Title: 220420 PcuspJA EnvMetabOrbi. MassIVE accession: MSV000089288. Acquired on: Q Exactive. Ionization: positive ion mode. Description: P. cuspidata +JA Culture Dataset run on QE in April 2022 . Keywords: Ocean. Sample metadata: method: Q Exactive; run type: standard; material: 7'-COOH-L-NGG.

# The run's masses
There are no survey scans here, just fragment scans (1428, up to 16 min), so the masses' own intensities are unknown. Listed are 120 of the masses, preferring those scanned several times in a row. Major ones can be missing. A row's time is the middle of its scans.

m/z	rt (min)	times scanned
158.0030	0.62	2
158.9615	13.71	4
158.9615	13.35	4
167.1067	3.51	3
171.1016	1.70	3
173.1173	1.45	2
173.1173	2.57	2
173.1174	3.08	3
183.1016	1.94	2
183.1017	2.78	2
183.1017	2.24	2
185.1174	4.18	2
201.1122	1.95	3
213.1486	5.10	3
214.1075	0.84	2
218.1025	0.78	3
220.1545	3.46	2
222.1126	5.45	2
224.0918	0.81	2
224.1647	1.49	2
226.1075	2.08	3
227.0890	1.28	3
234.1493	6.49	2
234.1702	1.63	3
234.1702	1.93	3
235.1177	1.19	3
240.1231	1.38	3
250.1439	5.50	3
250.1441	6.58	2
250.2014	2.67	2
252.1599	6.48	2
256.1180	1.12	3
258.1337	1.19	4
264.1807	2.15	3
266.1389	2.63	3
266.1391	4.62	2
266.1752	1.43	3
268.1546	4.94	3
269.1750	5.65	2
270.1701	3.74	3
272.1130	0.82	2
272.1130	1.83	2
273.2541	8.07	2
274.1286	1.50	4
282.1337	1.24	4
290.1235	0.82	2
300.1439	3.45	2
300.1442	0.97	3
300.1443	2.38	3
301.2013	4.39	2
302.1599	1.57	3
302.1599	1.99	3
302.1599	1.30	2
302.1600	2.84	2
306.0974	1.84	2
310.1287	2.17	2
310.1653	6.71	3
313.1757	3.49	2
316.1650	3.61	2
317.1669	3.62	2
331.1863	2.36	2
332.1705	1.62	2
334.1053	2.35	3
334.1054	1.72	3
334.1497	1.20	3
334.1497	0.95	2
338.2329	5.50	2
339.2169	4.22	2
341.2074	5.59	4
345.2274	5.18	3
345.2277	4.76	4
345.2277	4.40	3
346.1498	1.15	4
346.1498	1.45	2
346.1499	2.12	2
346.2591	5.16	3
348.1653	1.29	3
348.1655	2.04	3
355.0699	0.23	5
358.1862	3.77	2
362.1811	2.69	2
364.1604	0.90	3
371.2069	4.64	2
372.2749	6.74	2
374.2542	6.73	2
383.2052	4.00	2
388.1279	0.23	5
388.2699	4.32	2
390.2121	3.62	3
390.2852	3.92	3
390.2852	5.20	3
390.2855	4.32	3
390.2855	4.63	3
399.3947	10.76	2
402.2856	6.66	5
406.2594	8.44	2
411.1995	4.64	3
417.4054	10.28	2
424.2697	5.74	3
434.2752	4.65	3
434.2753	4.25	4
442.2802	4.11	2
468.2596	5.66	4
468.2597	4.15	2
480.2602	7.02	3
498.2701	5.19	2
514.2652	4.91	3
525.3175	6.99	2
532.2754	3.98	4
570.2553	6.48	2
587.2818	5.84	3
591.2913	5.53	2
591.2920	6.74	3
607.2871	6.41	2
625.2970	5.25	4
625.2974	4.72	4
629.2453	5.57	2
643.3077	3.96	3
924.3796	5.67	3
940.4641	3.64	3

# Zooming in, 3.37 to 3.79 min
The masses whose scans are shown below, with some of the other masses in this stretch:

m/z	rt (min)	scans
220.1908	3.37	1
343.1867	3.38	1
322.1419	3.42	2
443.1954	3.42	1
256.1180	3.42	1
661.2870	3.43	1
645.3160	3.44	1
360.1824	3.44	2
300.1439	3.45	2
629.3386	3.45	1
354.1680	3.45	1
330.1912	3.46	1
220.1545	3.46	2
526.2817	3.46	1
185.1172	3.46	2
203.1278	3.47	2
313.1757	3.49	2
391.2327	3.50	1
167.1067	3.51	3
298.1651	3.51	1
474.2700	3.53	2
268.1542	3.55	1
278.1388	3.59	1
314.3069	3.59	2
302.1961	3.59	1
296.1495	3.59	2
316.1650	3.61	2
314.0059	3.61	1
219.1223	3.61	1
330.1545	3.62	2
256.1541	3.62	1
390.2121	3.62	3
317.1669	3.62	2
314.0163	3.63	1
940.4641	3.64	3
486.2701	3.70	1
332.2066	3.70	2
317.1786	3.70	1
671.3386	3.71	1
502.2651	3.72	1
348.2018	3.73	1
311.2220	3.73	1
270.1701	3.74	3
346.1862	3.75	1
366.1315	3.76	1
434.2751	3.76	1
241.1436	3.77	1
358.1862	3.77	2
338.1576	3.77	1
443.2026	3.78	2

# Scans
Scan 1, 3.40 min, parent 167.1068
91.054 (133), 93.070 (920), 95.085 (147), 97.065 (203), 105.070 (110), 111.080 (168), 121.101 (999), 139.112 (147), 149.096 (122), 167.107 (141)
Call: C10H15O2+; most likely C10H14O2 as [M+H]+. No structure assigned. (p = 0.93).
Fragment ions:
- 167.107 = precursor
- 149.096 = C10H13O+ (H2O lost)
- 139.112 = C9H15O+ (CO lost)
- 111.080 = C7H11O+ (C3H4O lost)
- 105.070 = C8H9+ (C2H6O2 lost)
- 97.065 = C6H9O+ (C4H6O lost)
- 95.085 = C7H11+ (C3H4O2 lost)
- 93.070 = C7H9+ (C3H6O2 lost)
- 91.054 = C7H7+ (C3H8O2 lost)
Structure candidates for C10H14O2 [M+H]+, most likely first:
- Nepetalactone, CC1=COC(=O)C2C(C)CCC12 (0.04)
- 3-propan-2-ylidene-5-prop-1-en-2-yloxolan-2-one, C=C(C)C1CC(=C(C)C)C(=O)O1 (0.04)
- Mintlactone, CC1=C2CCC(C)CC2OC1=O (0.04)
- 2,4-dimethyl-3-(2-methylprop-1-enyl)-2H-furan-5-one, CC(C)=CC1=C(C)C(=O)OC1C (0.04)
- not listed (0.84)

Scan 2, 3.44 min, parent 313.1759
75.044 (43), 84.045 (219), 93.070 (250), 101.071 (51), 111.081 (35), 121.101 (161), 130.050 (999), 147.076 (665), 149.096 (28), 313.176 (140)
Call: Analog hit: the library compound | CC(=CCNC(CCC(=O)O)C(=O)O)CCC=C(C)C(=O)O | [M+H]+ | delta -0.9840 | +HN -O. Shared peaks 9, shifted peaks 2. Ion C15H25N2O5+, neutral C15H24N2O5. Most simply O replaced by NH (such as acid to amide), position undetermined.
Fragment ions:
- 313.176 = precursor
- 149.096 = C10H13O+ (C5H12N2O4 lost)
- 147.076 = C5H11N2O3+ (C10H14O2 lost)
- 130.050 = C5H8NO3+ (C10H17NO2 lost)
- 111.081 = C7H11O+
- 101.071 = C4H9N2O+
- 93.070 = C7H9+
- 84.045 = C4H6NO+
- 75.044 = C3H7O2+

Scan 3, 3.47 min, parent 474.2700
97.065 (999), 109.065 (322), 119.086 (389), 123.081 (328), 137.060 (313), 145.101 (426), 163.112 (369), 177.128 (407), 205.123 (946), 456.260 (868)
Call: Ion formula C23H40NO9+; adduct and structure open. (p = 0.99).
Fragment ions:
- 456.260 = C23H38NO8+ (H2O lost)
- 205.123 = C13H17O2+
- 177.128 = C12H17O+
- 163.112 = C11H15O+
- 145.101 = C11H13+
- 137.060 = C8H9O2+
- 123.081 = C8H11O+
- 119.086 = C9H11+
- 109.065 = C7H9O+
- 97.065 = C6H9O+

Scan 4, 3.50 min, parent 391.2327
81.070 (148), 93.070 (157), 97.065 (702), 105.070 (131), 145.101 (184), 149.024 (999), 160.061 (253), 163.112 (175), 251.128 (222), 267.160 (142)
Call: Ion formula probably C19H35O8+. The call may need more than this one scan. (p = 0.59).
Fragment ions:
- 163.112 = C11H15O+
- 149.024 = C8H5O3+
- 145.101 = C11H13+
- 105.070 = C8H9+
- 97.065 = C6H9O+
- 93.070 = C7H9+
- 81.070 = C6H9+

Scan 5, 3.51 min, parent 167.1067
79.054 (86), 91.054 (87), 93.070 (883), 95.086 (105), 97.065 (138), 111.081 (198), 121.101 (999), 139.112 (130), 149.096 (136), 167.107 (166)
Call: Ion formula C10H15O2+; adduct and structure open. (p = 1.00).
Fragment ions:
- 167.107 = precursor
- 149.096 = C10H13O+ (H2O lost)
- 139.112 = C9H15O+ (CO lost)
- 111.081 = C7H11O+ (C3H4O lost)
- 97.065 = C6H9O+ (C4H6O lost)
- 95.086 = C7H11+ (C3H4O2 lost)
- 93.070 = C7H9+ (C3H6O2 lost)
- 91.054 = C7H7+ (C3H8O2 lost)
- 79.054 = C6H7+ (C4H8O2 lost)

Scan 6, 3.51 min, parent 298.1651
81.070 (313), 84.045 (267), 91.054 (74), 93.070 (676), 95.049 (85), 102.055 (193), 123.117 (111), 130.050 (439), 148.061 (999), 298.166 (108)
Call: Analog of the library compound (CC(=CCNC(CCC(=O)O)C(=O)O)CCC=C(C)C(=O)O); mass difference -15.9949, -O. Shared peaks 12, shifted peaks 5. Formula C15H23NO5, [M+H]+. Reads as one oxygen fewer (a deoxy form). The scaffold is a hypothesis.
Fragment ions:
- 298.166 = precursor
- 148.061 = C5H10NO4+ (C10H14O lost)
- 130.050 = C5H8NO3+ (C10H16O2 lost)
- 123.117 = C9H15+ (C6H9NO5 lost)
- 102.055 = C4H8NO2+ (C11H16O3 lost)
- 95.049 = C6H7O+
- 93.070 = C7H9+
- 91.054 = C7H7+
- 84.045 = C4H6NO+
- 81.070 = C6H9+

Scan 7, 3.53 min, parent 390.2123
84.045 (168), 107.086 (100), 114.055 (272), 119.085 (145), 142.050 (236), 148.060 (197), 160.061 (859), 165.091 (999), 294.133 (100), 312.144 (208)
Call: C18H32NO8+; most likely C18H31NO8 as [M+H]+. No structure assigned. (p = 0.89). Likely class: Carboxylic acids and derivatives.
Fragment ions:
- 312.144 = C15H22NO6+
- 294.133 = C15H20NO5+
- 165.091 = C10H13O2+
- 160.061 = C6H10NO4+
- 148.060 = C5H10NO4+
- 142.050 = C6H8NO3+
- 119.085 = C9H11+
- 114.055 = C5H8NO2+
- 107.086 = C8H11+
- 84.045 = C4H6NO+

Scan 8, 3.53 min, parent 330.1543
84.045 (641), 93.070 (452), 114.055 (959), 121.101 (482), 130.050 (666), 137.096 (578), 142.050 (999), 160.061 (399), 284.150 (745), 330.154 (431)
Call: C15H24NO7+; most likely C15H23NO7 as [M+H]+. No structure assigned. (p = 0.93). Likely class: Carboxylic acids and derivatives.
Fragment ions:
- 330.154 = precursor
- 284.150 = C14H22NO5+ (CH2O2 lost)
- 160.061 = C6H10NO4+ (C9H14O3 lost)
- 142.050 = C6H8NO3+ (C9H16O4 lost)
- 130.050 = C5H8NO3+
- 114.055 = C5H8NO2+
- 93.070 = C7H9+
- 84.045 = C4H6NO+

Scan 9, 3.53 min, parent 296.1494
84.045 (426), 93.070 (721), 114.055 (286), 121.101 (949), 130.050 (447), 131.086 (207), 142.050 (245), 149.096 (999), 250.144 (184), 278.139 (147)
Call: Ion formula C15H22NO5+; adduct and structure open. (p = 1.00).
Fragment ions:
- 278.139 = C15H20NO4+ (H2O lost)
- 250.144 = C14H20NO3+ (CH2O2 lost)
- 149.096 = C10H13O+ (C5H9NO4 lost)
- 142.050 = C6H8NO3+ (C9H14O2 lost)
- 131.086 = C10H11+ (C5H11NO5 lost)
- 130.050 = C5H8NO3+ (C10H14O2 lost)
- 114.055 = C5H8NO2+ (C10H14O3 lost)
- 93.070 = C7H9+
- 84.045 = C4H6NO+

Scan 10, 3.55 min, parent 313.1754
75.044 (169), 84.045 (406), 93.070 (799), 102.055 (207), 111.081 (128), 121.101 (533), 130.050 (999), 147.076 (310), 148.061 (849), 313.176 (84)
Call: C15H25N2O5+; most likely C15H24N2O5 as [M+H]+. No structure assigned. (p = 0.84). Likely class: Carboxylic acids and derivatives.
Fragment ions:
- 313.176 = precursor
- 148.061 = C5H10NO4+ (C10H15NO lost)
- 147.076 = C5H11N2O3+ (C10H14O2 lost)
- 130.050 = C5H8NO3+ (C10H17NO2 lost)
- 111.081 = C7H11O+
- 102.055 = C4H8NO2+
- 93.070 = C7H9+
- 84.045 = C4H6NO+
- 75.044 = C3H7O2+
Structure candidates for C15H24N2O5 [M+H]+, most likely first:
- CC(=CCNC(CCC(N)=O)C(=O)O)CCC=C(C)C(=O)O (in silico) (0.15)
- not listed (0.85)

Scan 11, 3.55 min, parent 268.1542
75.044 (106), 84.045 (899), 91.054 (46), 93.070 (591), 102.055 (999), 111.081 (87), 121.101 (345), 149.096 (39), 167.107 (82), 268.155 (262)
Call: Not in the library, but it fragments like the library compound (CC(=CCNC(CCC(=O)O)C(=O)O)CCC=C(C)C(=O)O) offset by -46.0055 = -CH2O2. 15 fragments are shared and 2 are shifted. So [M+H]+ of C14H21NO4. The scaffold is a hypothesis.
Fragment ions:
- 268.155 = precursor
- 167.107 = C10H15O2+ (C4H7NO2 lost)
- 149.096 = C10H13O+ (C4H9NO3 lost)
- 111.081 = C7H11O+ (C7H11NO3 lost)
- 102.055 = C4H8NO2+ (C10H14O2 lost)
- 93.070 = C7H9+ (C7H13NO4 lost)
- 91.054 = C7H7+ (C7H15NO4 lost)
- 84.045 = C4H6NO+ (C10H16O3 lost)
- 75.044 = C3H7O2+ (C11H15NO2 lost)

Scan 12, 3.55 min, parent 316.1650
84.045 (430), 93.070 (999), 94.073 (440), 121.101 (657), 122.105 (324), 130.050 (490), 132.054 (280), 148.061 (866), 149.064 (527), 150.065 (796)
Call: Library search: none. Formula: undetermined. By mass alone: 130.050 C5H8NO3+, 93.070 C7H9+, 84.045 C4H6NO+. Commonly read as 84.045 (glutamate or glutamine fragment), though other structures fit.

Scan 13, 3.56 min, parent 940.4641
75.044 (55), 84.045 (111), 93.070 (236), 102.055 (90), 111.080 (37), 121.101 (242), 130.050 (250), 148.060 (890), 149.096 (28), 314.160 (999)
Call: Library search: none. Formula: undetermined. By mass alone: 148.060 C5H10NO4+, 130.050 C5H8NO3+, 102.055 C4H8NO2+, 93.070 C7H9+, 84.045 C4H6NO+, 75.044 C3H7O2+.

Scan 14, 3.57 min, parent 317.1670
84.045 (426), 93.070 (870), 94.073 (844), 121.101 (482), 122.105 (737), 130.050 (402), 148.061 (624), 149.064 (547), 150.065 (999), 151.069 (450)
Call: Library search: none. Formula: undetermined. By mass alone: 148.061 C5H10NO4+, 93.070 C7H9+, 84.045 C4H6NO+. Commonly read as 84.045 (glutamate or glutamine fragment), though other structures fit.

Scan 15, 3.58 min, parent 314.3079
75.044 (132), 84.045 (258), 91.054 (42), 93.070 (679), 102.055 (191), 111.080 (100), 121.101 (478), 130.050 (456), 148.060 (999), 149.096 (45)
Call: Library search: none. Formula: undetermined. By mass alone: 111.080 C7H11O+, 102.055 C4H8NO2+, 93.070 C7H9+, 84.045 C4H6NO+, 75.044 C3H7O2+. Commonly read as 84.045 (glutamate or glutamine fragment), though other structures fit.

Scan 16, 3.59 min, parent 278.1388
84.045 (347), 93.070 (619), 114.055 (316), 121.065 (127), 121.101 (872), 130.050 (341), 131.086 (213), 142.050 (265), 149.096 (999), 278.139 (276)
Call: Ion formula C15H20NO4+; adduct and structure open. (p = 1.00).
Fragment ions:
- 278.139 = precursor
- 149.096 = C10H13O+ (C5H7NO3 lost)
- 142.050 = C6H8NO3+ (C9H12O lost)
- 131.086 = C10H11+ (C5H9NO4 lost)
- 130.050 = C5H8NO3+ (C10H12O lost)
- 121.065 = C8H9O+ (C7H11NO3 lost)
- 114.055 = C5H8NO2+ (C10H12O2 lost)
- 93.070 = C7H9+ (C8H11NO4 lost)
- 84.045 = C4H6NO+ (C11H14O3 lost)

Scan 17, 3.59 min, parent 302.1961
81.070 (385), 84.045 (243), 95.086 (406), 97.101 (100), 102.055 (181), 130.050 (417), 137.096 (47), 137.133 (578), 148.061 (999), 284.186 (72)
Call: C15H28NO5+; most likely C15H27NO5 as [M+H]+. No structure assigned. (p = 0.99).
Fragment ions:
- 284.186 = C15H26NO4+ (H2O lost)
- 148.061 = C5H10NO4+ (C10H18O lost)
- 137.133 = C10H17+ (C5H11NO5 lost)
- 130.050 = C5H8NO3+ (C10H20O2 lost)
- 102.055 = C4H8NO2+
- 97.101 = C7H13+
- 95.086 = C7H11+
- 84.045 = C4H6NO+
- 81.070 = C6H9+
Structure candidates for C15H27NO5 [M+H]+, most likely first:
- CC(=CCNC(CCC(=O)O)C(=O)O)CCCC(C)(C)O (in silico) (0.16)
- not listed (0.84)

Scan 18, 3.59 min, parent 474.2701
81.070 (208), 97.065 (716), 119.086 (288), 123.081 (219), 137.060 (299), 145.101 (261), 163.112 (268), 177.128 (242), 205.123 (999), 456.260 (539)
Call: Ion formula C23H40NO9+; adduct and structure open. (p = 0.99).
Fragment ions:
- 456.260 = C23H38NO8+ (H2O lost)
- 205.123 = C13H17O2+
- 177.128 = C12H17O+
- 163.112 = C11H15O+
- 145.101 = C11H13+
- 137.060 = C8H9O2+
- 123.081 = C8H11O+
- 119.086 = C9H11+
- 97.065 = C6H9O+
- 81.070 = C6H9+

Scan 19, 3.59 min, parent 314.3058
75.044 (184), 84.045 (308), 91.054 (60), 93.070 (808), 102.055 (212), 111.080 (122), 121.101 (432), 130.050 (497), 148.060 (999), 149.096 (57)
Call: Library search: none. Formula: undetermined. By mass alone: 111.080 C7H11O+, 102.055 C4H8NO2+, 93.070 C7H9+, 91.054 C7H7+, 84.045 C4H6NO+, 75.044 C3H7O2+. Commonly read as 84.045 (glutamate or glutamine fragment), though other structures fit.

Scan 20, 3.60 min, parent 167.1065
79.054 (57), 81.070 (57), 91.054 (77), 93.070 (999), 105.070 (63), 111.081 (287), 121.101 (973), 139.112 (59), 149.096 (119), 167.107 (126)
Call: Level 3: related to the [M+H-H2O]+ ion of 3-hydroxy-4,6-nonadienoic acid, CCC=CC=CC(O)CC(=O)O, with +CH2 (+14.0157 Da). (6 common, 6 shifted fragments) Ion formula C10H15O2+. Likely change: one more CH2 (methylated form or homolog). The link is tentative.
Fragment ions:
- 167.107 = precursor
- 149.096 = C10H13O+ (H2O lost)
- 111.081 = C7H11O+ (C3H4O lost)
- 105.070 = C8H9+ (C2H6O2 lost)
- 93.070 = C7H9+ (C3H6O2 lost)
- 91.054 = C7H7+ (C3H8O2 lost)
- 81.070 = C6H9+ (C4H6O2 lost)
- 79.054 = C6H7+ (C4H8O2 lost)

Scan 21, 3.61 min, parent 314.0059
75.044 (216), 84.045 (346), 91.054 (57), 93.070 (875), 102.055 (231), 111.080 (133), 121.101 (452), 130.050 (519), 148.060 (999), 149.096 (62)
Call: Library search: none. Formula: undetermined. By mass alone: 111.080 C7H11O+, 102.055 C4H8NO2+, 93.070 C7H9+, 91.054 C7H7+, 84.045 C4H6NO+, 75.044 C3H7O2+. Commonly read as 84.045 (glutamate or glutamine fragment), though other structures fit.

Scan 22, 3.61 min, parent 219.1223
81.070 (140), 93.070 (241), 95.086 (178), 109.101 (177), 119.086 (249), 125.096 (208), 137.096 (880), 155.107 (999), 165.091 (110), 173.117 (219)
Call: C10H19O5+; most likely C10H18O5 as [M+H]+. No structure assigned. (p = 0.99).
Fragment ions:
- 173.117 = C9H17O3+ (CH2O2 lost)
- 165.091 = C10H13O2+ (3 H2O lost)
- 155.107 = C9H15O2+ (CH2O2 + H2O lost)
- 125.096 = C8H13O+ (C2H6O4 lost)
- 119.086 = C9H11+
- 109.101 = C8H13+ (C2H6O5 lost)
- 95.086 = C7H11+ (C3H8O5 lost)
- 93.070 = C7H9+
- 81.070 = C6H9+ (C4H10O5 lost)

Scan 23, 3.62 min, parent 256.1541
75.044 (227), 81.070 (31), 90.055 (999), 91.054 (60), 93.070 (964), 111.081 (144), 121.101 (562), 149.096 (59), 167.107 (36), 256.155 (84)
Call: Ion formula C13H22NO4+; adduct and structure open. (p = 0.94).
Fragment ions:
- 256.155 = precursor
- 149.096 = C10H13O+ (C3H9NO3 lost)
- 111.081 = C7H11O+ (C6H11NO3 lost)
- 93.070 = C7H9+ (C6H13NO4 lost)
- 91.054 = C7H7+ (C6H15NO4 lost)
- 90.055 = C3H8NO2+ (C10H14O2 lost)
- 75.044 = C3H7O2+ (C10H15NO2 lost)

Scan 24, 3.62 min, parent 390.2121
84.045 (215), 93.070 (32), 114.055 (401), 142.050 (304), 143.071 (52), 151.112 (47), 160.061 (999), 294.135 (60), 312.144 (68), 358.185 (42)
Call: C18H32NO8+; most likely C18H31NO8 as [M+H]+. No structure assigned. (p = 0.90). Likely class: Carboxylic acids and derivatives.
Fragment ions:
- 312.144 = C15H22NO6+
- 294.135 = C15H20NO5+
- 160.061 = C6H10NO4+
- 151.112 = C10H15O+
- 143.071 = C7H11O3+
- 142.050 = C6H8NO3+
- 114.055 = C5H8NO2+
- 84.045 = C4H6NO+

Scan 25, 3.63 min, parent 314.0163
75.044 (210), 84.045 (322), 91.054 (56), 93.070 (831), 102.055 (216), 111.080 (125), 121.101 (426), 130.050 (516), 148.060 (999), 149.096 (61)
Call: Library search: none. Formula: undetermined. By mass alone: 148.060 C5H10NO4+, 130.050 C5H8NO3+, 111.080 C7H11O+, 102.055 C4H8NO2+, 93.070 C7H9+, 91.054 C7H7+, 84.045 C4H6NO+, 75.044 C3H7O2+. Commonly read as 84.045 (glutamate or glutamine fragment), though other structures fit.

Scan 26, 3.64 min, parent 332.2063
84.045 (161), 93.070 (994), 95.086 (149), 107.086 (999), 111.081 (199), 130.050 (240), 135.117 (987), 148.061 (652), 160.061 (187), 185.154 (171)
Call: C16H30NO6+; most likely C16H29NO6 as [M+H]+. No structure assigned. (p = 0.94).
Fragment ions:
- 185.154 = C11H21O2+ (C5H9NO4 lost)
- 160.061 = C6H10NO4+ (C10H20O2 lost)
- 148.061 = C5H10NO4+ (C11H20O2 lost)
- 135.117 = C10H15+ (C6H15NO6 lost)
- 130.050 = C5H8NO3+
- 111.081 = C7H11O+
- 107.086 = C8H11+
- 95.086 = C7H11+
- 93.070 = C7H9+
- 84.045 = C4H6NO+

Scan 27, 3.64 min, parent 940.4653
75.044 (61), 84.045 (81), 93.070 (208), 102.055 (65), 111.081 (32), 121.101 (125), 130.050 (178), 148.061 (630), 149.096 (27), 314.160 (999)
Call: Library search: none. Formula: undetermined. By mass alone: 148.061 C5H10NO4+, 130.050 C5H8NO3+, 102.055 C4H8NO2+, 93.070 C7H9+, 84.045 C4H6NO+, 75.044 C3H7O2+.

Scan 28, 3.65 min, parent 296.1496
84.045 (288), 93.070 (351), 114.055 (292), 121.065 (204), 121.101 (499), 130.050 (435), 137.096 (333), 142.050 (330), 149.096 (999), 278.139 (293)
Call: Ion formula C15H22NO5+; adduct and structure open. (p = 1.00).
Fragment ions:
- 278.139 = C15H20NO4+ (H2O lost)
- 149.096 = C10H13O+ (C5H9NO4 lost)
- 142.050 = C6H8NO3+ (C9H14O2 lost)
- 130.050 = C5H8NO3+ (C10H14O2 lost)
- 121.065 = C8H9O+ (C7H13NO4 lost)
- 114.055 = C5H8NO2+ (C10H14O3 lost)
- 93.070 = C7H9+
- 84.045 = C4H6NO+

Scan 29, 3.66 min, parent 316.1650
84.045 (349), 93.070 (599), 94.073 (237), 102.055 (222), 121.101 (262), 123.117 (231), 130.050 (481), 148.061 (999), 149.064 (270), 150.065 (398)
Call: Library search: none. Formula: undetermined. By mass alone: 130.050 C5H8NO3+, 123.117 C9H15+, 102.055 C4H8NO2+, 93.070 C7H9+, 84.045 C4H6NO+. Commonly read as 84.045 (glutamate or glutamine fragment), though other structures fit.

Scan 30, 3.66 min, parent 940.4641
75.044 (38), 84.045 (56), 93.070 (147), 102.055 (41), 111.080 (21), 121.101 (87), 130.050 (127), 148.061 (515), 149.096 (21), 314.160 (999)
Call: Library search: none. Formula: undetermined. By mass alone: 148.061 C5H10NO4+, 130.050 C5H8NO3+, 93.070 C7H9+, 84.045 C4H6NO+.

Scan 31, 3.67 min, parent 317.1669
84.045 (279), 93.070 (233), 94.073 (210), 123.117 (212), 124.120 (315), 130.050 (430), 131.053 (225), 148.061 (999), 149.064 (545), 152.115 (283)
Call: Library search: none. Formula: undetermined. By mass alone: 148.061 C5H10NO4+, 123.117 C9H15+, 93.070 C7H9+, 84.045 C4H6NO+. Commonly read as 84.045 (glutamate or glutamine fragment), though other structures fit.

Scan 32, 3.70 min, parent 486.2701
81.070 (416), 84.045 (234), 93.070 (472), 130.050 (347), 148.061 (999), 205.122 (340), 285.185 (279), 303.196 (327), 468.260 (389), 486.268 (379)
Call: Ion formula C24H40NO9+; adduct and structure open. (p = 0.90).
Fragment ions:
- 486.268 = precursor
- 468.260 = C24H38NO8+ (H2O lost)
- 303.196 = C19H27O3+ (C5H13NO6 lost)
- 205.122 = C13H17O2+
- 93.070 = C7H9+
- 81.070 = C6H9+

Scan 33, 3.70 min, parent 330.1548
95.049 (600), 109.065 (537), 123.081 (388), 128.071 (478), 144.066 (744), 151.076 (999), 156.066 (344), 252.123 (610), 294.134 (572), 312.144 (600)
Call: Ion formula C15H24NO7+; adduct and structure open. (p = 1.00).
Fragment ions:
- 312.144 = C15H22NO6+ (H2O lost)
- 294.134 = C15H20NO5+ (2 H2O lost)
- 252.123 = C13H18NO4+ (C2H6O3 lost)
- 156.066 = C7H10NO3+ (C8H14O4 lost)
- 151.076 = C9H11O2+ (C6H13NO5 lost)
- 144.066 = C6H10NO3+ (C9H14O4 lost)
- 128.071 = C6H10NO2+
- 123.081 = C8H11O+
- 109.065 = C7H9O+
- 95.049 = C6H7O+

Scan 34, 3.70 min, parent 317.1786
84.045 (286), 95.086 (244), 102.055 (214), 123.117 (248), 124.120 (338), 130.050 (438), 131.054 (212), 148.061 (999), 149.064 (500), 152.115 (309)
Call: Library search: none. Formula: undetermined. By mass alone: 148.061 C5H10NO4+, 123.117 C9H15+, 102.055 C4H8NO2+, 95.086 C7H11+, 84.045 C4H6NO+. Commonly read as 84.045 (glutamate or glutamine fragment), though other structures fit.

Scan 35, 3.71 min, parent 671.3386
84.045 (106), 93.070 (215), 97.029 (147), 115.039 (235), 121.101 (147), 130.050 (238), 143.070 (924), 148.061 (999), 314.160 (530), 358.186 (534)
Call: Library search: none. Candidate ion formulas, none certain: C32H51N2O13+ 0.23. By mass alone: 148.061 C5H10NO4+, 143.070 C7H11O3+, 130.050 C5H8NO3+, 115.039 C5H7O3+, 97.029 C5H5O2+, 93.070 C7H9+, 84.045 C4H6NO+.

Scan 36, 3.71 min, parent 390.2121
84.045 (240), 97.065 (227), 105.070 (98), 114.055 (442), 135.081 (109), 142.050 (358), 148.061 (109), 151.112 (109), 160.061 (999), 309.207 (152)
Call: C18H32NO8+; most likely C18H31NO8 as [M+H]+. No structure assigned. (p = 0.88).
Fragment ions:
- 160.061 = C6H10NO4+
- 151.112 = C10H15O+
- 148.061 = C5H10NO4+
- 142.050 = C6H8NO3+
- 135.081 = C9H11O+
- 114.055 = C5H8NO2+
- 105.070 = C8H9+
- 97.065 = C6H9O+
- 84.045 = C4H6NO+

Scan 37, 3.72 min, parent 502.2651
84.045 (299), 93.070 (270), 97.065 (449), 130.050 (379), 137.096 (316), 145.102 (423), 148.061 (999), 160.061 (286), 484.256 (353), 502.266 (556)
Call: Ion formula probably C24H40NO10+. (p = 0.88).
Fragment ions:
- 502.266 = precursor
- 484.256 = C24H38NO9+ (H2O lost)
- 160.061 = C6H10NO4+
- 148.061 = C5H10NO4+
- 145.102 = C11H13+
- 130.050 = C5H8NO3+
- 97.065 = C6H9O+
- 93.070 = C7H9+
- 84.045 = C4H6NO+

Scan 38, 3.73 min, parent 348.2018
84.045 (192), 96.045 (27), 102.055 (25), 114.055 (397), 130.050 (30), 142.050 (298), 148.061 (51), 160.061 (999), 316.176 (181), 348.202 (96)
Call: C16H30NO7+; most likely C16H29NO7 as [M+H]+. No structure assigned. (p = 0.92).
Fragment ions:
- 348.202 = precursor
- 316.176 = C15H26NO6+ (CH4O lost)
- 160.061 = C6H10NO4+ (C10H20O3 lost)
- 148.061 = C5H10NO4+
- 142.050 = C6H8NO3+
- 114.055 = C5H8NO2+
- 84.045 = C4H6NO+

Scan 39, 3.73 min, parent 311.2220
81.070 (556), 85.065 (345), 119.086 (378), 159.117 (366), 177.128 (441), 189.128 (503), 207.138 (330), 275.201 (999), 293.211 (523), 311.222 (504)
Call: Ion formula C18H31O4+; adduct and structure open. (p = 0.99).
Fragment ions:
- 311.222 = precursor
- 293.211 = C18H29O3+ (H2O lost)
- 275.201 = C18H27O2+ (2 H2O lost)
- 207.138 = C13H19O2+ (C5H12O2 lost)
- 177.128 = C12H17O+ (C6H14O3 lost)
- 159.117 = C12H15+
- 119.086 = C9H11+ (C9H20O4 lost)
- 85.065 = C5H9O+
- 81.070 = C6H9+

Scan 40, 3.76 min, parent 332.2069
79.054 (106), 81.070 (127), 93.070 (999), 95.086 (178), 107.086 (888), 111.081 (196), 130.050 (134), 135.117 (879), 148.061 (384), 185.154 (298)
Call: Ion formula C16H30NO6+; adduct and structure open. (p = 1.00).
Fragment ions:
- 185.154 = C11H21O2+ (C5H9NO4 lost)
- 148.061 = C5H10NO4+ (C11H20O2 lost)
- 135.117 = C10H15+ (C6H15NO6 lost)
- 130.050 = C5H8NO3+
- 111.081 = C7H11O+
- 107.086 = C8H11+
- 95.086 = C7H11+
- 93.070 = C7H9+
- 81.070 = C6H9+
- 79.054 = C6H7+

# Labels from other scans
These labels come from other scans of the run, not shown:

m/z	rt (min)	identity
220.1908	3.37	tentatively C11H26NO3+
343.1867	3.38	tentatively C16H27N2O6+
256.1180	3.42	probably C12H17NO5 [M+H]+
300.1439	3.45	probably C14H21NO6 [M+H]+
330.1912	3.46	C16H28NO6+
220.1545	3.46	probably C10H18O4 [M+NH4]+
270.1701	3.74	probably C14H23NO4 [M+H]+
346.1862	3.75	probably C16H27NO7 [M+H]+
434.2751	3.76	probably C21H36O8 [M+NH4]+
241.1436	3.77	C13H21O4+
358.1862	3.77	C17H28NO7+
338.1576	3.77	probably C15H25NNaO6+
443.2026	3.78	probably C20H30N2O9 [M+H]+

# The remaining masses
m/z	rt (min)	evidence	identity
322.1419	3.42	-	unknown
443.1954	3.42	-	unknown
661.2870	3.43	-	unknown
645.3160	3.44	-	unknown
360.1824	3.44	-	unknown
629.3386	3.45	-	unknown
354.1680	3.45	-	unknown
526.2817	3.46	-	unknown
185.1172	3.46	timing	probably [M+H-H2O]+ of the molecule that gives 220.1545 (C10H18O4)
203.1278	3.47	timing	probably [M+H]+ of the molecule that gives 220.1545 (C10H18O4)
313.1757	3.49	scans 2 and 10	probably C15H24N2O5 [M+H]+
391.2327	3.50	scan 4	tentatively C19H35O8+
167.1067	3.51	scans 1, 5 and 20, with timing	probably [M+H-2H2O]+ of the molecule that gives 220.1545 (C10H18O4)
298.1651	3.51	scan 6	probably C15H23NO5 [M+H]+
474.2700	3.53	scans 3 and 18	C23H40NO9+
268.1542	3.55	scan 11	probably C14H21NO4 [M+H]+
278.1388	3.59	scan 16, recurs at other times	C15H20NO4+ (perhaps background, or a peak's tail)
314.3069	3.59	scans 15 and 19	unknown
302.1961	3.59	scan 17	probably C15H27NO5 [M+H]+
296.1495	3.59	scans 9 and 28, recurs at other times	C15H22NO5+ (perhaps background, or a peak's tail)
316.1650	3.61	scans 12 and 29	unknown
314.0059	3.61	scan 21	unknown
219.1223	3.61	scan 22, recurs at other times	probably C10H18O5 [M+H]+ (perhaps background, or a peak's tail)
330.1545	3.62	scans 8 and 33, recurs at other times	probably C15H23NO7 [M+H]+ (perhaps background, or a peak's tail)
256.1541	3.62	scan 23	C13H22NO4+
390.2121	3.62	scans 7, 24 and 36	probably C18H31NO8 [M+H]+
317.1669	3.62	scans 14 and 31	unknown
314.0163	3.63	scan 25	unknown
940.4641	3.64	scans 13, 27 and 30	unknown
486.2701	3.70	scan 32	C24H40NO9+
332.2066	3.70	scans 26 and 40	probably C16H29NO6 [M+H]+
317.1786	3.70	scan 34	unknown
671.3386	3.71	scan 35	unknown
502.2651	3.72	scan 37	tentatively C24H40NO10+
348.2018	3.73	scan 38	probably C16H29NO7 [M+H]+
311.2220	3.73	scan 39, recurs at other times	C18H31O4+ (perhaps background, or a peak's tail)
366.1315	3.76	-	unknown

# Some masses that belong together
- At 3.46 min, 4 masses probably come from one molecule, C10H18O4: 220.1545 [M+NH4]+, 203.1278 [M+H]+, 185.1172 [M+H-H2O]+ and 167.1067 [M+H-2H2O]+.